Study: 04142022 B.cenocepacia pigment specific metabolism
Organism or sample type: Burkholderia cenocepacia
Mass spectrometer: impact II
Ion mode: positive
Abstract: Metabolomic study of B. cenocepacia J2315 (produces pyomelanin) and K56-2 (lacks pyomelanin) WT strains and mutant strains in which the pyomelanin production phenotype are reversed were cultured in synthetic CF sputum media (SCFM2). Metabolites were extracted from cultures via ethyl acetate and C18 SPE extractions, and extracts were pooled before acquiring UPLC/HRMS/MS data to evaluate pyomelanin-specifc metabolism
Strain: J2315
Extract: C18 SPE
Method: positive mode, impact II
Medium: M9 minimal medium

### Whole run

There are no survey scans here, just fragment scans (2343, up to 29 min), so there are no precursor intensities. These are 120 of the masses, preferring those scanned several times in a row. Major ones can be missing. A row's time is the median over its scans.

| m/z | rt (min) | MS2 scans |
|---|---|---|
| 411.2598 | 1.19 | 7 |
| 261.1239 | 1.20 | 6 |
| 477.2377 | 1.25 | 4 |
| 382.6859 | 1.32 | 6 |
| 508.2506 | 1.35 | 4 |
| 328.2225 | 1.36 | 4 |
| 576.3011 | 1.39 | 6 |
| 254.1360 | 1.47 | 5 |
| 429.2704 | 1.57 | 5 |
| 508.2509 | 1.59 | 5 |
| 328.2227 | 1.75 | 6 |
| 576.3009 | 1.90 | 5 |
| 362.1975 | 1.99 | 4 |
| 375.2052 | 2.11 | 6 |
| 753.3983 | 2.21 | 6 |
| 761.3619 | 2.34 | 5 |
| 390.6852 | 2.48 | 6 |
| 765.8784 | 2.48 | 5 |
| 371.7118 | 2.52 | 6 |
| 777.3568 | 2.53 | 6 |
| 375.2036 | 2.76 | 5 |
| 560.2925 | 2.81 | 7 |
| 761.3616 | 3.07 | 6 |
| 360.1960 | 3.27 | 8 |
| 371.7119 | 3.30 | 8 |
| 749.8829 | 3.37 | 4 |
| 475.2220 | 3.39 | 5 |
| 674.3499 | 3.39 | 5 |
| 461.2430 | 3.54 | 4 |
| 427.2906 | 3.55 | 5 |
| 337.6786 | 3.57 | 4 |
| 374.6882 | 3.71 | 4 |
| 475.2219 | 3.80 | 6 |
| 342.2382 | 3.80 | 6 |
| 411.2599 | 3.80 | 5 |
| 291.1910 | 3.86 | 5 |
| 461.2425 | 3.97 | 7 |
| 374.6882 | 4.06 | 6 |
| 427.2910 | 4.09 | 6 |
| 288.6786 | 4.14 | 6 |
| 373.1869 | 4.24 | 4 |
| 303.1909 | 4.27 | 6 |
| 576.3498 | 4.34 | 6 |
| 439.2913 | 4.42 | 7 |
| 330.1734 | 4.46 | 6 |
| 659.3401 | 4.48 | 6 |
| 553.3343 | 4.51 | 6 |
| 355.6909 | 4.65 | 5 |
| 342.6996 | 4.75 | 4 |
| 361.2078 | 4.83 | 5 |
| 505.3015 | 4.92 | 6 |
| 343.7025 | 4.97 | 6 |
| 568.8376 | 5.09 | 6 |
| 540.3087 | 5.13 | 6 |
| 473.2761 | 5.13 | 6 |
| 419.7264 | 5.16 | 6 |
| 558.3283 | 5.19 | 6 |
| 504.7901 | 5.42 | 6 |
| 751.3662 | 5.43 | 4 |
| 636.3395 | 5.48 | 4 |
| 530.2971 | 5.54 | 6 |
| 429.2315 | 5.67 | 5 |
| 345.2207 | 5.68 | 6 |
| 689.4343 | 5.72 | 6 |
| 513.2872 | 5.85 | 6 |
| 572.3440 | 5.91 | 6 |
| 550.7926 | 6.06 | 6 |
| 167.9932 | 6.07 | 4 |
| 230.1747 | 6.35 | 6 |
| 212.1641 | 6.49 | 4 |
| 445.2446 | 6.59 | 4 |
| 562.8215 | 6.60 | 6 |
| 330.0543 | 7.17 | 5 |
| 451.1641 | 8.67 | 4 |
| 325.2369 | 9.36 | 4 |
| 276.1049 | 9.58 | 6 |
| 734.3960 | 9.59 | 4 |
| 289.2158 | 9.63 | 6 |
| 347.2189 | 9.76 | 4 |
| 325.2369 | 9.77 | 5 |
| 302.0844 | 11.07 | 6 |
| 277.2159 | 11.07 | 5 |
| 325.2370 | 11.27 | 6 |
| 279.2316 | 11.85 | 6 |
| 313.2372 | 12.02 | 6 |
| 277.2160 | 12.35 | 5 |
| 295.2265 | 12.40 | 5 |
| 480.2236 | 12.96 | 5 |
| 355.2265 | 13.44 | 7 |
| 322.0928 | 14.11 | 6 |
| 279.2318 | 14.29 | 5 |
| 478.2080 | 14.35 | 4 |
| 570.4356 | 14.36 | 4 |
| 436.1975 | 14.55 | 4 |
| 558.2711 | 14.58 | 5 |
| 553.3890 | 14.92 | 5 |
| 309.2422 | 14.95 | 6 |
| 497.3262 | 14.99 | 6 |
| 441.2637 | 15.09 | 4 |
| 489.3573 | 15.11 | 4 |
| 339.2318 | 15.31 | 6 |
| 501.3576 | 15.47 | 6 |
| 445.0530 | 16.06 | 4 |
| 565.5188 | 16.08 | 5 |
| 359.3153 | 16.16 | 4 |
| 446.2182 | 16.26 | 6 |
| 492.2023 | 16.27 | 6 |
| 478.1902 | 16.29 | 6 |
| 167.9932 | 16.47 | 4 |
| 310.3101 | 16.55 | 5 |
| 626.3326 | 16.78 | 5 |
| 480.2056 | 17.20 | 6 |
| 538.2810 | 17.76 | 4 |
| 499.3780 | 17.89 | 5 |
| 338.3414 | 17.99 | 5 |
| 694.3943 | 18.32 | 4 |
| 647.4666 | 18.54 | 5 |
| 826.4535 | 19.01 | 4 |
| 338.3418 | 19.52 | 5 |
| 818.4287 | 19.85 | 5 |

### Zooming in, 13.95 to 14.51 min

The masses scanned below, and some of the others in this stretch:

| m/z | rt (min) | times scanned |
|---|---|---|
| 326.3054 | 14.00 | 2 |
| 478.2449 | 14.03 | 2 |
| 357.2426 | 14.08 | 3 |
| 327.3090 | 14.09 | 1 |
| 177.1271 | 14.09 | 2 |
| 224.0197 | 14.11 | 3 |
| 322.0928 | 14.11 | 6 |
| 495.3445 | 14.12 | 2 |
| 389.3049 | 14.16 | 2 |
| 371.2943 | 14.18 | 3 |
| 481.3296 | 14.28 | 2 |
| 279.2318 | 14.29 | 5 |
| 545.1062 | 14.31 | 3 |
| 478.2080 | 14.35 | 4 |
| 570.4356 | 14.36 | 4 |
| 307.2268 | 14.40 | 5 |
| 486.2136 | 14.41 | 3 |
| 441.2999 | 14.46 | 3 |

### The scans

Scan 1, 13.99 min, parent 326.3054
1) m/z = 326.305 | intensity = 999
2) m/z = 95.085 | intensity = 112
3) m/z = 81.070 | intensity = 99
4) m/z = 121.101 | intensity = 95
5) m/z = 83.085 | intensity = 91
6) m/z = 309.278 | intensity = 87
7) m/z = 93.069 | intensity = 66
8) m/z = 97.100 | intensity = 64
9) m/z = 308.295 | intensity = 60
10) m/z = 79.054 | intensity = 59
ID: Composition C20H40NO2+; not identified further. Estimated probability 1.00.
Peak formulas, by exact mass: m/z 79.054 C6H7+ | m/z 81.070 C6H9+ | m/z 83.085 C6H11+ | m/z 93.069 C7H9+ | m/z 95.085 C7H11+ | m/z 97.100 C7H13+ | m/z 121.101 C9H13+ | m/z 309.278 C20H37O2+ | m/z 326.305 precursor

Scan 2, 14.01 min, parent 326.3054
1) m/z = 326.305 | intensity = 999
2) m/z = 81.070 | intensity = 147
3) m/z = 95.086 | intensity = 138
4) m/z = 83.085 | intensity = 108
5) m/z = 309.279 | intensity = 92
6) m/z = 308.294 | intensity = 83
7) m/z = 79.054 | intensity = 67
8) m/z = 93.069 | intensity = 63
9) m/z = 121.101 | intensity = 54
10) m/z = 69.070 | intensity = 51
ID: Tentatively the lipid NAE 18:1 (C20H39NO2, [M+H]+). Estimated probability 0.52.
Peak formulas, by exact mass: m/z 69.070 C5H9+ | m/z 79.054 C6H7+ | m/z 81.070 C6H9+ | m/z 83.085 C6H11+ | m/z 93.069 C7H9+ | m/z 95.086 C7H11+ | m/z 121.101 C9H13+ | m/z 308.294 C20H38NO+ | m/z 309.279 C20H37O2+ | m/z 326.305 precursor

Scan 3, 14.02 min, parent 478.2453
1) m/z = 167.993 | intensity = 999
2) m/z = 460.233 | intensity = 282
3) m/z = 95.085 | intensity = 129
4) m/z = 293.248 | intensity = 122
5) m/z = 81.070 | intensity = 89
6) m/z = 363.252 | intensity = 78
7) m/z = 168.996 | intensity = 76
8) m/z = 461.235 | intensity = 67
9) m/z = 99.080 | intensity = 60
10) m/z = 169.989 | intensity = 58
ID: Fragments with one fitting formula: 99.080 C6H11O+, 95.085 C7H11+, 81.070 C6H9+.

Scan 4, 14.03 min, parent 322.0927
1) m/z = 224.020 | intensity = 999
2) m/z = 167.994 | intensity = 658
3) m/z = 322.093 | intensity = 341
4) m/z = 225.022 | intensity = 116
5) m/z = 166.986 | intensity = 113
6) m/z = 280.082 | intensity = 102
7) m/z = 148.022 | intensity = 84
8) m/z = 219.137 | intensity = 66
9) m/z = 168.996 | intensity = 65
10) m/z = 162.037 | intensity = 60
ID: Ion C16H20NO2S2+, likely [M+H]+ of C16H19NO2S2; structure open. Estimated probability 0.70.
Peak formulas, by exact mass: m/z 148.022 C8H6NS+ | m/z 162.037 C9H8NS+ | m/z 166.986 C7H5NS2+• | m/z 167.994 C7H6NS2+ | m/z 219.137 C14H19O2+ | m/z 224.020 C10H10NOS2+ | m/z 280.082 C14H18NOS2+ | m/z 322.093 precursor
Structure candidates for C16H19NO2S2 [M+H]+, most likely first: CCCCCC(=O)C(Sc1nc2ccccc2s1)C(C)=O (in silico): 0.15 | other: 0.85

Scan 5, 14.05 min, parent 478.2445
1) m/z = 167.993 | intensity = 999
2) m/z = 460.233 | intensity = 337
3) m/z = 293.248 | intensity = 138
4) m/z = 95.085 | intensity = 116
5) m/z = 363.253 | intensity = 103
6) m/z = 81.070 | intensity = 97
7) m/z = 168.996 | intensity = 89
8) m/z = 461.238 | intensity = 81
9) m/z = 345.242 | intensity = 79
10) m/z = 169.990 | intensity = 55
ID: Neutral losses: H2O to 460.233. Fragments with one fitting formula: 95.085 C7H11+, 81.070 C6H9+.

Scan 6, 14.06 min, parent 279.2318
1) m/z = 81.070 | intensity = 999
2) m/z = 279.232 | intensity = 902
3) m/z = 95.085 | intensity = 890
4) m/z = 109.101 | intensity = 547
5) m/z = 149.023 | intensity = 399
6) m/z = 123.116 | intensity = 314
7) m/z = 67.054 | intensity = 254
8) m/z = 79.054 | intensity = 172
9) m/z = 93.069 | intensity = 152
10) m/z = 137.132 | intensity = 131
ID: Likely the lipid FA 18:3 (C18H30O2, [M+H]+). Estimated probability 0.81.
Peak formulas, by exact mass: m/z 67.054 C5H7+ | m/z 79.054 C6H7+ | m/z 81.070 C6H9+ | m/z 93.069 C7H9+ | m/z 95.085 C7H11+ | m/z 109.101 C8H13+ | m/z 123.116 C9H15+ | m/z 137.132 C10H17+ | m/z 279.232 precursor

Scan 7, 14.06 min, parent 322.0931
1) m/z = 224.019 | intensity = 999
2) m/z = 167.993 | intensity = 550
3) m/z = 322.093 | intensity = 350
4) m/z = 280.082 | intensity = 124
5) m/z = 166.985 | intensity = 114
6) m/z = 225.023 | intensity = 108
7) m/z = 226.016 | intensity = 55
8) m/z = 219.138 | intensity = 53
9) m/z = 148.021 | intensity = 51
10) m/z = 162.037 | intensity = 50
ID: Ion C16H20NO2S2+, likely [M+H]+ of C16H19NO2S2; structure open. Estimated probability 0.70. Likely class: Benzothiazoles.
Peak formulas, by exact mass: m/z 148.021 C8H6NS+ | m/z 162.037 C9H8NS+ | m/z 166.985 C7H5NS2+• | m/z 167.993 C7H6NS2+ | m/z 219.138 C14H19O2+ | m/z 224.019 C10H10NOS2+ | m/z 280.082 C14H18NOS2+ | m/z 322.093 precursor
Structure candidates for C16H19NO2S2 [M+H]+, most likely first: CCCCCC(=O)C(Sc1nc2ccccc2s1)C(C)=O (in silico): 0.15 | other: 0.85

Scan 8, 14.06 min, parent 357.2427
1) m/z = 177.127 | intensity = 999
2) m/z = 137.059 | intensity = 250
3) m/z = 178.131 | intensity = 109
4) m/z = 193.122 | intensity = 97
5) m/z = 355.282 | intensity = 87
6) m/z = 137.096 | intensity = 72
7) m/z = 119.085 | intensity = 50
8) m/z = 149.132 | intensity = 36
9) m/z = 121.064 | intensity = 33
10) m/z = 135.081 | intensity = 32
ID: Ion C23H33O3+, likely [M+H]+ of C23H32O3; structure open. Estimated probability 0.77. Likely class: Benzene and substituted derivatives.
Peak formulas, by exact mass: m/z 119.085 C9H11+ | m/z 137.059 C8H9O2+ | m/z 137.096 C9H13O+ | m/z 177.127 C12H17O+ | m/z 193.122 C12H17O2+

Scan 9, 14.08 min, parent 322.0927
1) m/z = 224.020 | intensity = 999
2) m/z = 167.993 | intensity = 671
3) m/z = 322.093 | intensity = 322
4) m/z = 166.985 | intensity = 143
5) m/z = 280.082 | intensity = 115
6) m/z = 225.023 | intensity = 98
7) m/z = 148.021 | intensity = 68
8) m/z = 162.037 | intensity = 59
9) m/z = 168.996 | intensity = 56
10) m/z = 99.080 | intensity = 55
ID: Ion C16H20NO2S2+, likely [M+H]+ of C16H19NO2S2; structure open. Estimated probability 0.70.
Peak formulas, by exact mass: m/z 99.080 C6H11O+ | m/z 148.021 C8H6NS+ | m/z 162.037 C9H8NS+ | m/z 166.985 C7H5NS2+• | m/z 167.993 C7H6NS2+ | m/z 224.020 C10H10NOS2+ | m/z 280.082 C14H18NOS2+ | m/z 322.093 precursor
Structure candidates for C16H19NO2S2 [M+H]+, most likely first: CCCCCC(=O)C(Sc1nc2ccccc2s1)C(C)=O (in silico): 0.15 | other: 0.85

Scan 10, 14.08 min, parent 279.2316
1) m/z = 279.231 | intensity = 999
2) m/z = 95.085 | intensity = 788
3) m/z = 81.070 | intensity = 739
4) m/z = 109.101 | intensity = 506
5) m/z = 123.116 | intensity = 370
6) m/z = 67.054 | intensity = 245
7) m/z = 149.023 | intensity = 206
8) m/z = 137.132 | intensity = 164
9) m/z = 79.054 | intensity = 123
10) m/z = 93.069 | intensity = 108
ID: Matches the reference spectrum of FA 18:3: C18H30O2, ion [M+H]+.
Peak formulas, by exact mass: m/z 67.054 C5H7+ | m/z 79.054 C6H7+ | m/z 81.070 C6H9+ | m/z 93.069 C7H9+ | m/z 95.085 C7H11+ | m/z 109.101 C8H13+ | m/z 123.116 C9H15+ | m/z 137.132 C10H17+ | m/z 279.231 precursor

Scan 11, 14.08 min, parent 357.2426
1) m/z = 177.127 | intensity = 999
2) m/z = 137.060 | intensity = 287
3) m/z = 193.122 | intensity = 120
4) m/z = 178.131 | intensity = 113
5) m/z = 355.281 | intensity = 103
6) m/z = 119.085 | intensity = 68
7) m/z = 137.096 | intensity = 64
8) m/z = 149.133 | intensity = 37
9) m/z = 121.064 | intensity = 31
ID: Ion C23H33O3+, likely [M+H]+ of C23H32O3; structure open. Estimated probability 0.77. Likely class: Benzene and substituted derivatives.
Peak formulas, by exact mass: m/z 119.085 C9H11+ | m/z 137.060 C8H9O2+ | m/z 137.096 C9H13O+ | m/z 177.127 C12H17O+ | m/z 193.122 C12H17O2+

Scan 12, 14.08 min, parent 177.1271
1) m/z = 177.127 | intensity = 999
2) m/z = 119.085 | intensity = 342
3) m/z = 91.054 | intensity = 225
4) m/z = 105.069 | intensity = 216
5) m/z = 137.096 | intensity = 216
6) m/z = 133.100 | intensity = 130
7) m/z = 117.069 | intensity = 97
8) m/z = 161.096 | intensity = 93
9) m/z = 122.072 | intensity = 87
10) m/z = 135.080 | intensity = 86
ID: Composition C12H17O+; not identified further. Estimated probability 1.00.
Peak formulas, by exact mass: m/z 91.054 C7H7+ | m/z 105.069 C8H9+ | m/z 117.069 C9H9+ | m/z 119.085 C9H11+ | m/z 122.072 C8H10O+• | m/z 133.100 C10H13+ | m/z 135.080 C9H11O+ | m/z 137.096 C9H13O+ | m/z 161.096 C11H13O+ | m/z 177.127 precursor

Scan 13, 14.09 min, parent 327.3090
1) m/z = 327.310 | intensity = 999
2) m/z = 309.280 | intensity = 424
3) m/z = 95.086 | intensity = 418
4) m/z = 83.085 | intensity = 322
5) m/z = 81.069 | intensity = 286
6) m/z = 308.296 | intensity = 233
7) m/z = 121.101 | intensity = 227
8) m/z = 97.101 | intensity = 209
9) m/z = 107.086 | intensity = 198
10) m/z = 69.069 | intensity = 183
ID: Tentative composition C20H40NO2+. The selected precursor is its M+1 isotope peak. Estimated probability 0.83.

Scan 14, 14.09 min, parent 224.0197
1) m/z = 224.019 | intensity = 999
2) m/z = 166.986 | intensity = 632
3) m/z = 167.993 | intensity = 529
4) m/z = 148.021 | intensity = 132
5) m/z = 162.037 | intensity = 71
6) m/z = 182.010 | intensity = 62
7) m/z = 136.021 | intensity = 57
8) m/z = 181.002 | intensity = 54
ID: Composition C10H10NOS2+; not identified further. Estimated probability 0.99.
Peak formulas, by exact mass: m/z 136.021 C7H6NS+ | m/z 148.021 C8H6NS+ | m/z 162.037 C9H8NS+ | m/z 166.986 C7H5NS2+• | m/z 167.993 C7H6NS2+ | m/z 224.019 precursor

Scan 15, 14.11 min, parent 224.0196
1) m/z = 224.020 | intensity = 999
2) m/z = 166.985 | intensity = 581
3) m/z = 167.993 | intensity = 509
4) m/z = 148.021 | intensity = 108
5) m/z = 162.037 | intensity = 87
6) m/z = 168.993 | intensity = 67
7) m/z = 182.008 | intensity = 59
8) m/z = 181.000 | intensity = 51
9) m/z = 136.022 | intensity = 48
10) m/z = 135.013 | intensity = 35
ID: Composition C10H10NOS2+; not identified further. Estimated probability 0.99.
Peak formulas, by exact mass: m/z 136.022 C7H6NS+ | m/z 148.021 C8H6NS+ | m/z 162.037 C9H8NS+ | m/z 166.985 C7H5NS2+• | m/z 167.993 C7H6NS2+ | m/z 182.008 C8H8NS2+ | m/z 224.020 precursor

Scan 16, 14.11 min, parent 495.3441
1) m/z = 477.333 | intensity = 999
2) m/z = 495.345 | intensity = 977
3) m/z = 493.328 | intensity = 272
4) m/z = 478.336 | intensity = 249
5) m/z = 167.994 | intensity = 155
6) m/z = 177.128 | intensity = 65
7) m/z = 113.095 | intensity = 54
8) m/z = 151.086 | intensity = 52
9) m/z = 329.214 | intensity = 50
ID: Ion C30H48NaO4+, likely [M+Na]+ of C30H48O4; structure open. Estimated probability 0.96.
Peak formulas, by exact mass: m/z 113.095 C7H13O+ | m/z 177.128 C12H17O+ | m/z 477.333 C30H46NaO3+ | m/z 495.345 precursor
Structure candidates for C30H48O4 [M+Na]+, most likely first: Pomolic acid, CC1CCC2(C(=O)O)CCC3(C)C(=CCC4C5(C)CCC(O)C(C)(C)C5CCC43C)C2C1(C)O: 0.12 | CC(C)=CCCC(C(=O)O)C1C(O)CC2(C)C3=C(CCC12C)C1(C)CCC(O)C(C)(C)C1CC3: 0.06 | C=C(CCC(C(=O)O)C1C(O)CC2C3=C(CCC21C)C1(C)CCC(O)C(C)(C)C1CC3)C(C)C: 0.03 | other: 0.79

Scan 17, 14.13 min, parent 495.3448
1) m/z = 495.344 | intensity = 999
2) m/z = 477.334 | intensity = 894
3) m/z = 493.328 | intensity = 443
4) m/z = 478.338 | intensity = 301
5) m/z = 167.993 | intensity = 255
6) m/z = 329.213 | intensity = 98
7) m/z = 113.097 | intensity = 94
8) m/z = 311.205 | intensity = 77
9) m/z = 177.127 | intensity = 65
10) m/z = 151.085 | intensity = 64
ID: Ion C30H48NaO4+, likely [M+Na]+ of C30H48O4; structure open.

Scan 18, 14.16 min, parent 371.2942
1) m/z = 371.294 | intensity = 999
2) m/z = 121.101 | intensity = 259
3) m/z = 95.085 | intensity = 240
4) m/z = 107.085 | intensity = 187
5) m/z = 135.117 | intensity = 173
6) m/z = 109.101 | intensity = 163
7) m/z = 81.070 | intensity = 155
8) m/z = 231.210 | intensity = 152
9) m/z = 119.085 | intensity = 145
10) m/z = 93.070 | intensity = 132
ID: Composition C25H39O2+; not identified further. Estimated probability 0.99.
Peak formulas, by exact mass: m/z 81.070 C6H9+ | m/z 93.070 C7H9+ | m/z 95.085 C7H11+ | m/z 107.085 C8H11+ | m/z 109.101 C8H13+ | m/z 119.085 C9H11+ | m/z 121.101 C9H13+ | m/z 135.117 C10H15+ | m/z 231.210 C17H27+ | m/z 371.294 precursor

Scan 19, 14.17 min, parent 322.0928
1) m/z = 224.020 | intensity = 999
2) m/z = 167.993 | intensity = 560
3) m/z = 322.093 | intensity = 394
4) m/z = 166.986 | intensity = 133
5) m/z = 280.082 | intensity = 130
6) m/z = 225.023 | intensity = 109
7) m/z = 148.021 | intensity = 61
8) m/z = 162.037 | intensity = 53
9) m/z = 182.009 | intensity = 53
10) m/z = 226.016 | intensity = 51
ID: Ion C16H20NO2S2+, likely [M+H]+ of C16H19NO2S2; structure open. Estimated probability 0.70. Likely class: Benzothiazoles.
Peak formulas, by exact mass: m/z 148.021 C8H6NS+ | m/z 162.037 C9H8NS+ | m/z 166.986 C7H5NS2+• | m/z 167.993 C7H6NS2+ | m/z 182.009 C8H8NS2+ | m/z 224.020 C10H10NOS2+ | m/z 280.082 C14H18NOS2+ | m/z 322.093 precursor
Structure candidates for C16H19NO2S2 [M+H]+, most likely first: CCCCCC(=O)C(Sc1nc2ccccc2s1)C(C)=O (in silico): 0.15 | other: 0.85

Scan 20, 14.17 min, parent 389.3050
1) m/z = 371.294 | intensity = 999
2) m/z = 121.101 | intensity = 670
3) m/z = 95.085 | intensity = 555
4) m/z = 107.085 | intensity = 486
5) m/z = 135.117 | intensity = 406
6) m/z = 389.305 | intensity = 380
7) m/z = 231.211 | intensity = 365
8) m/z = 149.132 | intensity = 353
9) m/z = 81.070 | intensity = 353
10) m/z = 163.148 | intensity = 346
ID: Composition C25H41O3+; not identified further. Estimated probability 1.00.
Peak formulas, by exact mass: m/z 81.070 C6H9+ | m/z 95.085 C7H11+ | m/z 107.085 C8H11+ | m/z 121.101 C9H13+ | m/z 135.117 C10H15+ | m/z 149.132 C11H17+ | m/z 163.148 C12H19+ | m/z 231.211 C17H27+ | m/z 371.294 C25H39O2+ | m/z 389.305 precursor

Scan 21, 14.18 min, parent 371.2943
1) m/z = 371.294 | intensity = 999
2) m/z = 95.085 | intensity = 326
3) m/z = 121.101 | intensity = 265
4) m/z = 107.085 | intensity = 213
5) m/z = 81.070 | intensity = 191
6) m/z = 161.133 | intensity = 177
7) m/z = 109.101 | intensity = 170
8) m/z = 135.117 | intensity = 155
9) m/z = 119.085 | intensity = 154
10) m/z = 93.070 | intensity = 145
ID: Composition C25H39O2+; not identified further. Estimated probability 0.99.
Peak formulas, by exact mass: m/z 81.070 C6H9+ | m/z 93.070 C7H9+ | m/z 95.085 C7H11+ | m/z 107.085 C8H11+ | m/z 109.101 C8H13+ | m/z 119.085 C9H11+ | m/z 121.101 C9H13+ | m/z 135.117 C10H15+ | m/z 161.133 C12H17+ | m/z 371.294 precursor

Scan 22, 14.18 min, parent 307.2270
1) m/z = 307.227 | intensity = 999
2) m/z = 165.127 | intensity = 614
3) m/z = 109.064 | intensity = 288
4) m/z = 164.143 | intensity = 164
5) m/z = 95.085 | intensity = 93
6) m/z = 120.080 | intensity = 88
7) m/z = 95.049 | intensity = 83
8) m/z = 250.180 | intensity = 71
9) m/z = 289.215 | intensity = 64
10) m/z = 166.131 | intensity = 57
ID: Formula candidates: C19H31O3+, score 0.93. If C19H31O3+: fragments: 289.215 C19H29O2+, 165.127 C11H17O+, 109.064 C7H9O+, 95.085 C7H11+, 95.049 C6H7O+.

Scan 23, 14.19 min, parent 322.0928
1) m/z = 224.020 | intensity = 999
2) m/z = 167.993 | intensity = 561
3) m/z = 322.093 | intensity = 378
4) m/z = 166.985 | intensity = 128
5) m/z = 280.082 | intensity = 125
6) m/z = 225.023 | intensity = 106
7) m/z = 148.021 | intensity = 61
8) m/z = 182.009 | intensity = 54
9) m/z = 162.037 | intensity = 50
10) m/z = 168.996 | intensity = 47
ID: Ion C16H20NO2S2+, likely [M+H]+ of C16H19NO2S2; structure open. Estimated probability 0.70. Likely class: Benzothiazoles.
Peak formulas, by exact mass: m/z 148.021 C8H6NS+ | m/z 162.037 C9H8NS+ | m/z 166.985 C7H5NS2+• | m/z 167.993 C7H6NS2+ | m/z 182.009 C8H8NS2+ | m/z 224.020 C10H10NOS2+ | m/z 280.082 C14H18NOS2+ | m/z 322.093 precursor
Structure candidates for C16H19NO2S2 [M+H]+, most likely first: CCCCCC(=O)C(Sc1nc2ccccc2s1)C(C)=O (in silico): 0.15 | other: 0.85

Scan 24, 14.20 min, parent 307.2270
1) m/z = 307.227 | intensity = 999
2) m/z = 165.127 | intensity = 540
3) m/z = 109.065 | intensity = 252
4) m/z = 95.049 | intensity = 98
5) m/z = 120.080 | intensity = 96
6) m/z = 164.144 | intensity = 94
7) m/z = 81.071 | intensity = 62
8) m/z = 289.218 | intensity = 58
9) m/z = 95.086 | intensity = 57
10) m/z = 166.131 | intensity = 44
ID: Formula candidates: C19H31O3+, score 0.94. If C19H31O3+: assigned product ions: 165.127 C11H17O+, 109.065 C7H9O+, 95.086 C7H11+, 95.049 C6H7O+.

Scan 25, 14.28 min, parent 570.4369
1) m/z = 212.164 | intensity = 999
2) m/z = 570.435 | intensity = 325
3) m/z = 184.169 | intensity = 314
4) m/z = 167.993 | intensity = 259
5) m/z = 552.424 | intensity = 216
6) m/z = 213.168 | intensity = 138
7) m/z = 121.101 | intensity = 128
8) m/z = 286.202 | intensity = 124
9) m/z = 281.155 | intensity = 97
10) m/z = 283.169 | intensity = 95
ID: Ion C32H60NO7+, likely [M+H]+ of C32H59NO7; structure open. Estimated probability 0.94.
Peak formulas, by exact mass: m/z 121.101 C9H13+ | m/z 184.169 C11H22NO+ | m/z 212.164 C12H22NO2+ | m/z 283.169 C19H23O2+ | m/z 552.424 C32H58NO6+ | m/z 570.435 precursor

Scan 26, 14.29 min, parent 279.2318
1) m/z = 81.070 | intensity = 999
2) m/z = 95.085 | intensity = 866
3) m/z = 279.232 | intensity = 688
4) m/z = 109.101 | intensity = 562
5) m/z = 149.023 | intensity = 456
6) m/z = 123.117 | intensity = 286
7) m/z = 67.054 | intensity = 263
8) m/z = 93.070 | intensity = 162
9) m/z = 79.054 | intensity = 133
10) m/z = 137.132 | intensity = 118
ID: Composition C18H31O2+; not identified further. Estimated probability 1.00.
Peak formulas, by exact mass: m/z 67.054 C5H7+ | m/z 79.054 C6H7+ | m/z 81.070 C6H9+ | m/z 93.070 C7H9+ | m/z 95.085 C7H11+ | m/z 109.101 C8H13+ | m/z 123.117 C9H15+ | m/z 137.132 C10H17+ | m/z 279.232 precursor

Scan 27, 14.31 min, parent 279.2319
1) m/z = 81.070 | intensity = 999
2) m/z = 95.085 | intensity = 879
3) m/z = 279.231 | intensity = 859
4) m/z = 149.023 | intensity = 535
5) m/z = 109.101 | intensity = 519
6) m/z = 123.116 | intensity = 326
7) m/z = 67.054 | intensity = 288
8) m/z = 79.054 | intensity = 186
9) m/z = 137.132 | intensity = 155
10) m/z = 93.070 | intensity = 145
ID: Composition C18H31O2+; not identified further. Estimated probability 1.00.
Peak formulas, by exact mass: m/z 67.054 C5H7+ | m/z 79.054 C6H7+ | m/z 81.070 C6H9+ | m/z 93.070 C7H9+ | m/z 95.085 C7H11+ | m/z 109.101 C8H13+ | m/z 123.116 C9H15+ | m/z 137.132 C10H17+ | m/z 279.231 precursor

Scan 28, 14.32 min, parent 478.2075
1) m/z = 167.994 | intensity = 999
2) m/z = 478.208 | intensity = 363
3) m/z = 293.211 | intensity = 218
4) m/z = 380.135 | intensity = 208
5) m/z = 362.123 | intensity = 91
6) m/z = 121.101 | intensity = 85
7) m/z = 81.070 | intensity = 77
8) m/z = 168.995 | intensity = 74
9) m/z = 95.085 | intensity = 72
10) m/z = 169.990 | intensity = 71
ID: Fragments with one fitting formula: 121.101 C9H13+, 95.085 C7H11+, 81.070 C6H9+. Formula candidates: C25H36NO4S2+, score 0.40.

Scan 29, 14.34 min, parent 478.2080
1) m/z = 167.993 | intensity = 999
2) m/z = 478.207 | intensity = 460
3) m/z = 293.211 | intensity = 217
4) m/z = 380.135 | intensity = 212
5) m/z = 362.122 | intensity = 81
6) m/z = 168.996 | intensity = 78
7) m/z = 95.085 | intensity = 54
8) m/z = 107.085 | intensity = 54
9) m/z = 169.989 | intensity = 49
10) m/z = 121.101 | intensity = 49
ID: Fragments with one fitting formula: 107.085 C8H11+, 95.085 C7H11+.

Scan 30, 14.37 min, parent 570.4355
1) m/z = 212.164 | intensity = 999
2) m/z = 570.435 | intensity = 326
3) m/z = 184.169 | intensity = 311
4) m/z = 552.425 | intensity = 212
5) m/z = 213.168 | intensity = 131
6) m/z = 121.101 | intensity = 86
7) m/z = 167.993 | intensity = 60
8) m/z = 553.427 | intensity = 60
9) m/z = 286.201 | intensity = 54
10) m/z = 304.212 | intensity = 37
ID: Ion C32H60NO7+, likely [M+H]+ of C32H59NO7; structure open. Estimated probability 0.96.
Peak formulas, by exact mass: m/z 121.101 C9H13+ | m/z 184.169 C11H22NO+ | m/z 212.164 C12H22NO2+ | m/z 286.201 C15H28NO4+ | m/z 552.425 C32H58NO6+ | m/z 570.435 precursor

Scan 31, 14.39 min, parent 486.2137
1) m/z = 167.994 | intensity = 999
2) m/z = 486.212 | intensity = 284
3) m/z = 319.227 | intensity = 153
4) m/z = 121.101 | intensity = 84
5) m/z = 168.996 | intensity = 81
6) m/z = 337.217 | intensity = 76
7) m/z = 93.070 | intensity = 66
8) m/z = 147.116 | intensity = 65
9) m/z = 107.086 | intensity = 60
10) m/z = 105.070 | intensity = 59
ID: Fragments with one fitting formula: 147.116 C11H15+, 121.101 C9H13+, 107.086 C8H11+, 105.070 C8H9+, 93.070 C7H9+.

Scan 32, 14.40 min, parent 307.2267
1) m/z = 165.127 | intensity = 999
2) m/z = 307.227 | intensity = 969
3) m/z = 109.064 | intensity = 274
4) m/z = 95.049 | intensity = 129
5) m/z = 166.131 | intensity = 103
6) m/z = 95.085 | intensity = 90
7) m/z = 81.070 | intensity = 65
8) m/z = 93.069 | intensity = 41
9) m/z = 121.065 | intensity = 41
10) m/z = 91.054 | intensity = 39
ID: Composition C19H31O3+; not identified further. Estimated probability 1.00.
Peak formulas, by exact mass: m/z 81.070 C6H9+ | m/z 93.069 C7H9+ | m/z 95.049 C6H7O+ | m/z 95.085 C7H11+ | m/z 109.064 C7H9O+ | m/z 121.065 C8H9O+ | m/z 165.127 C11H17O+ | m/z 307.227 precursor

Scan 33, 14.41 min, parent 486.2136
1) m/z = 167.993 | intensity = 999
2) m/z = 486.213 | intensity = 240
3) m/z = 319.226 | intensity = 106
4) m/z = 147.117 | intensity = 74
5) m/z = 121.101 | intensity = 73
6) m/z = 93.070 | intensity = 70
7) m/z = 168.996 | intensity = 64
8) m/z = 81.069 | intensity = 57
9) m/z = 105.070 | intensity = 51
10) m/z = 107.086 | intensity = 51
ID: Fragments with one fitting formula: 147.117 C11H15+, 121.101 C9H13+, 107.086 C8H11+, 105.070 C8H9+, 93.070 C7H9+, 81.069 C6H9+.

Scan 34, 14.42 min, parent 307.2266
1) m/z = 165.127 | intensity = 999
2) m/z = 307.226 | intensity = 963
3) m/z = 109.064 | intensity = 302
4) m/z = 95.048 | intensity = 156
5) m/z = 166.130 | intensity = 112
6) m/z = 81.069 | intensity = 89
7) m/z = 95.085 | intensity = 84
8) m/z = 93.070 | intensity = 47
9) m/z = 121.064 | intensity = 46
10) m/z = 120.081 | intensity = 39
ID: Composition C19H31O3+; not identified further. Estimated probability 0.99.
Peak formulas, by exact mass: m/z 81.069 C6H9+ | m/z 93.070 C7H9+ | m/z 95.048 C6H7O+ | m/z 95.085 C7H11+ | m/z 109.064 C7H9O+ | m/z 121.064 C8H9O+ | m/z 165.127 C11H17O+ | m/z 307.226 precursor

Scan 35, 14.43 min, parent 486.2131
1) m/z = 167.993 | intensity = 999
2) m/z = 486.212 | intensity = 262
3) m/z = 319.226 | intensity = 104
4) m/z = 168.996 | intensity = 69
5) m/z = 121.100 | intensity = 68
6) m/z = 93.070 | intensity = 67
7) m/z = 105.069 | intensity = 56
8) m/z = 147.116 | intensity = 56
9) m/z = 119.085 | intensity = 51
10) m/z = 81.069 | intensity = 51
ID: Fragments with one fitting formula: 147.116 C11H15+, 121.100 C9H13+, 119.085 C9H11+, 105.069 C8H9+, 93.070 C7H9+, 81.069 C6H9+.

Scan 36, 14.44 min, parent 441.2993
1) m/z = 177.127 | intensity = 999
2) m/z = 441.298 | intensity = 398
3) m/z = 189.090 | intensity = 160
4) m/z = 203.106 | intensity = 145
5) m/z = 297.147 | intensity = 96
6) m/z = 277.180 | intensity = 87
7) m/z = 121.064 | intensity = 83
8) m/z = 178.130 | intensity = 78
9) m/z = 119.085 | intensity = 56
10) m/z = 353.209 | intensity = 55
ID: Ion C28H41O4+, likely [M+H]+ of C28H40O4; structure open. Estimated probability 0.83.
Peak formulas, by exact mass: m/z 119.085 C9H11+ | m/z 121.064 C8H9O+ | m/z 177.127 C12H17O+ | m/z 189.090 C12H13O2+ | m/z 203.106 C13H15O2+ | m/z 277.180 C17H25O3+ | m/z 297.147 C19H21O3+ | m/z 353.209 C23H29O3+ | m/z 441.298 precursor

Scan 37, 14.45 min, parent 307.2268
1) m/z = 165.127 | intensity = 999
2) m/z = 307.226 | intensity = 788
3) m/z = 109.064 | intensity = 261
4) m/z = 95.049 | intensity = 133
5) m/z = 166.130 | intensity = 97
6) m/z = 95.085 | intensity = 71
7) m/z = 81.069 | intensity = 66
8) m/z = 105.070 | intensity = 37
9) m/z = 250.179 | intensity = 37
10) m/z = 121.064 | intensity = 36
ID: Composition C19H31O3+; not identified further. Estimated probability 0.99.
Peak formulas, by exact mass: m/z 81.069 C6H9+ | m/z 95.049 C6H7O+ | m/z 95.085 C7H11+ | m/z 109.064 C7H9O+ | m/z 165.127 C11H17O+ | m/z 307.226 precursor

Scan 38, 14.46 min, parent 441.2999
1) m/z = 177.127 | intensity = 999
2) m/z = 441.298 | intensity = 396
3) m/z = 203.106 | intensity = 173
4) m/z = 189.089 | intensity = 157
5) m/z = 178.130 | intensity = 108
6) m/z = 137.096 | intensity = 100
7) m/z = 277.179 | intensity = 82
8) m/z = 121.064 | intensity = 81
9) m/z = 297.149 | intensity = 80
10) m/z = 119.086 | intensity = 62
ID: Ion C28H41O4+, likely [M+H]+ of C28H40O4; structure open. Estimated probability 0.83. Likely class: Benzene and substituted derivatives.
Peak formulas, by exact mass: m/z 119.086 C9H11+ | m/z 121.064 C8H9O+ | m/z 137.096 C9H13O+ | m/z 177.127 C12H17O+ | m/z 203.106 C13H15O2+ | m/z 277.179 C17H25O3+ | m/z 297.149 C19H21O3+ | m/z 441.298 precursor

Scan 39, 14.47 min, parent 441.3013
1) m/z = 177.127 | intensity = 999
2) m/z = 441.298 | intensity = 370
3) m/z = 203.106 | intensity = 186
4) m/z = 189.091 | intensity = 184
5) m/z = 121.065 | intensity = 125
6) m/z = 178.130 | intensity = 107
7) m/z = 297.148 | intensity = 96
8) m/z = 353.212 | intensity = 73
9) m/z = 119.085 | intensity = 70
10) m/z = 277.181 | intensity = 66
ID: Ion C28H41O4+, likely [M+H]+ of C28H40O4; structure open. Estimated probability 0.83.
Peak formulas, by exact mass: m/z 119.085 C9H11+ | m/z 121.065 C8H9O+ | m/z 177.127 C12H17O+ | m/z 189.091 C12H13O2+ | m/z 203.106 C13H15O2+ | m/z 297.148 C19H21O3+ | m/z 441.298 precursor

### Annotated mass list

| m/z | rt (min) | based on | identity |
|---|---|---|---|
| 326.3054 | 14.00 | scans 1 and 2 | tentatively NAE 18:1, C20H39NO2 [M+H]+ |
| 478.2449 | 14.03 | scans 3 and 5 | unknown |
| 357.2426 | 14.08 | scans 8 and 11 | probably C23H32O3 [M+H]+ |
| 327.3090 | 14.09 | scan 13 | perhaps an isotope peak of C20H40NO2+ |
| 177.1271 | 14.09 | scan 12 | C12H17O+ |
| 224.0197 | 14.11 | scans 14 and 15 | C10H10NOS2+ |
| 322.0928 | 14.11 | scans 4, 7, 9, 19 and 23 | probably C16H19NO2S2 [M+H]+ |
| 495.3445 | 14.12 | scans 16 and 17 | probably C30H48O4 [M+Na]+ |
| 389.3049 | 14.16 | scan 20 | C25H41O3+ |
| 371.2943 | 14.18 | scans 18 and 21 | C25H39O2+ |
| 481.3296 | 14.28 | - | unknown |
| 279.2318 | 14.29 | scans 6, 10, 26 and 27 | likely FA 18:3, C18H30O2 [M+H]+ |
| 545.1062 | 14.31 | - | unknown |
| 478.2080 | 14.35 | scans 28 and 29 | unknown |
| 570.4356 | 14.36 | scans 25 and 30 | probably C32H59NO7 [M+H]+ |
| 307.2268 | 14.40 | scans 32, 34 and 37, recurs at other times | C19H31O3+ (perhaps background, or a peak's tail) |
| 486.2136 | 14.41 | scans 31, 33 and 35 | unknown |
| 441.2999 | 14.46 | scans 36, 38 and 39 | probably C28H40O4 [M+H]+ |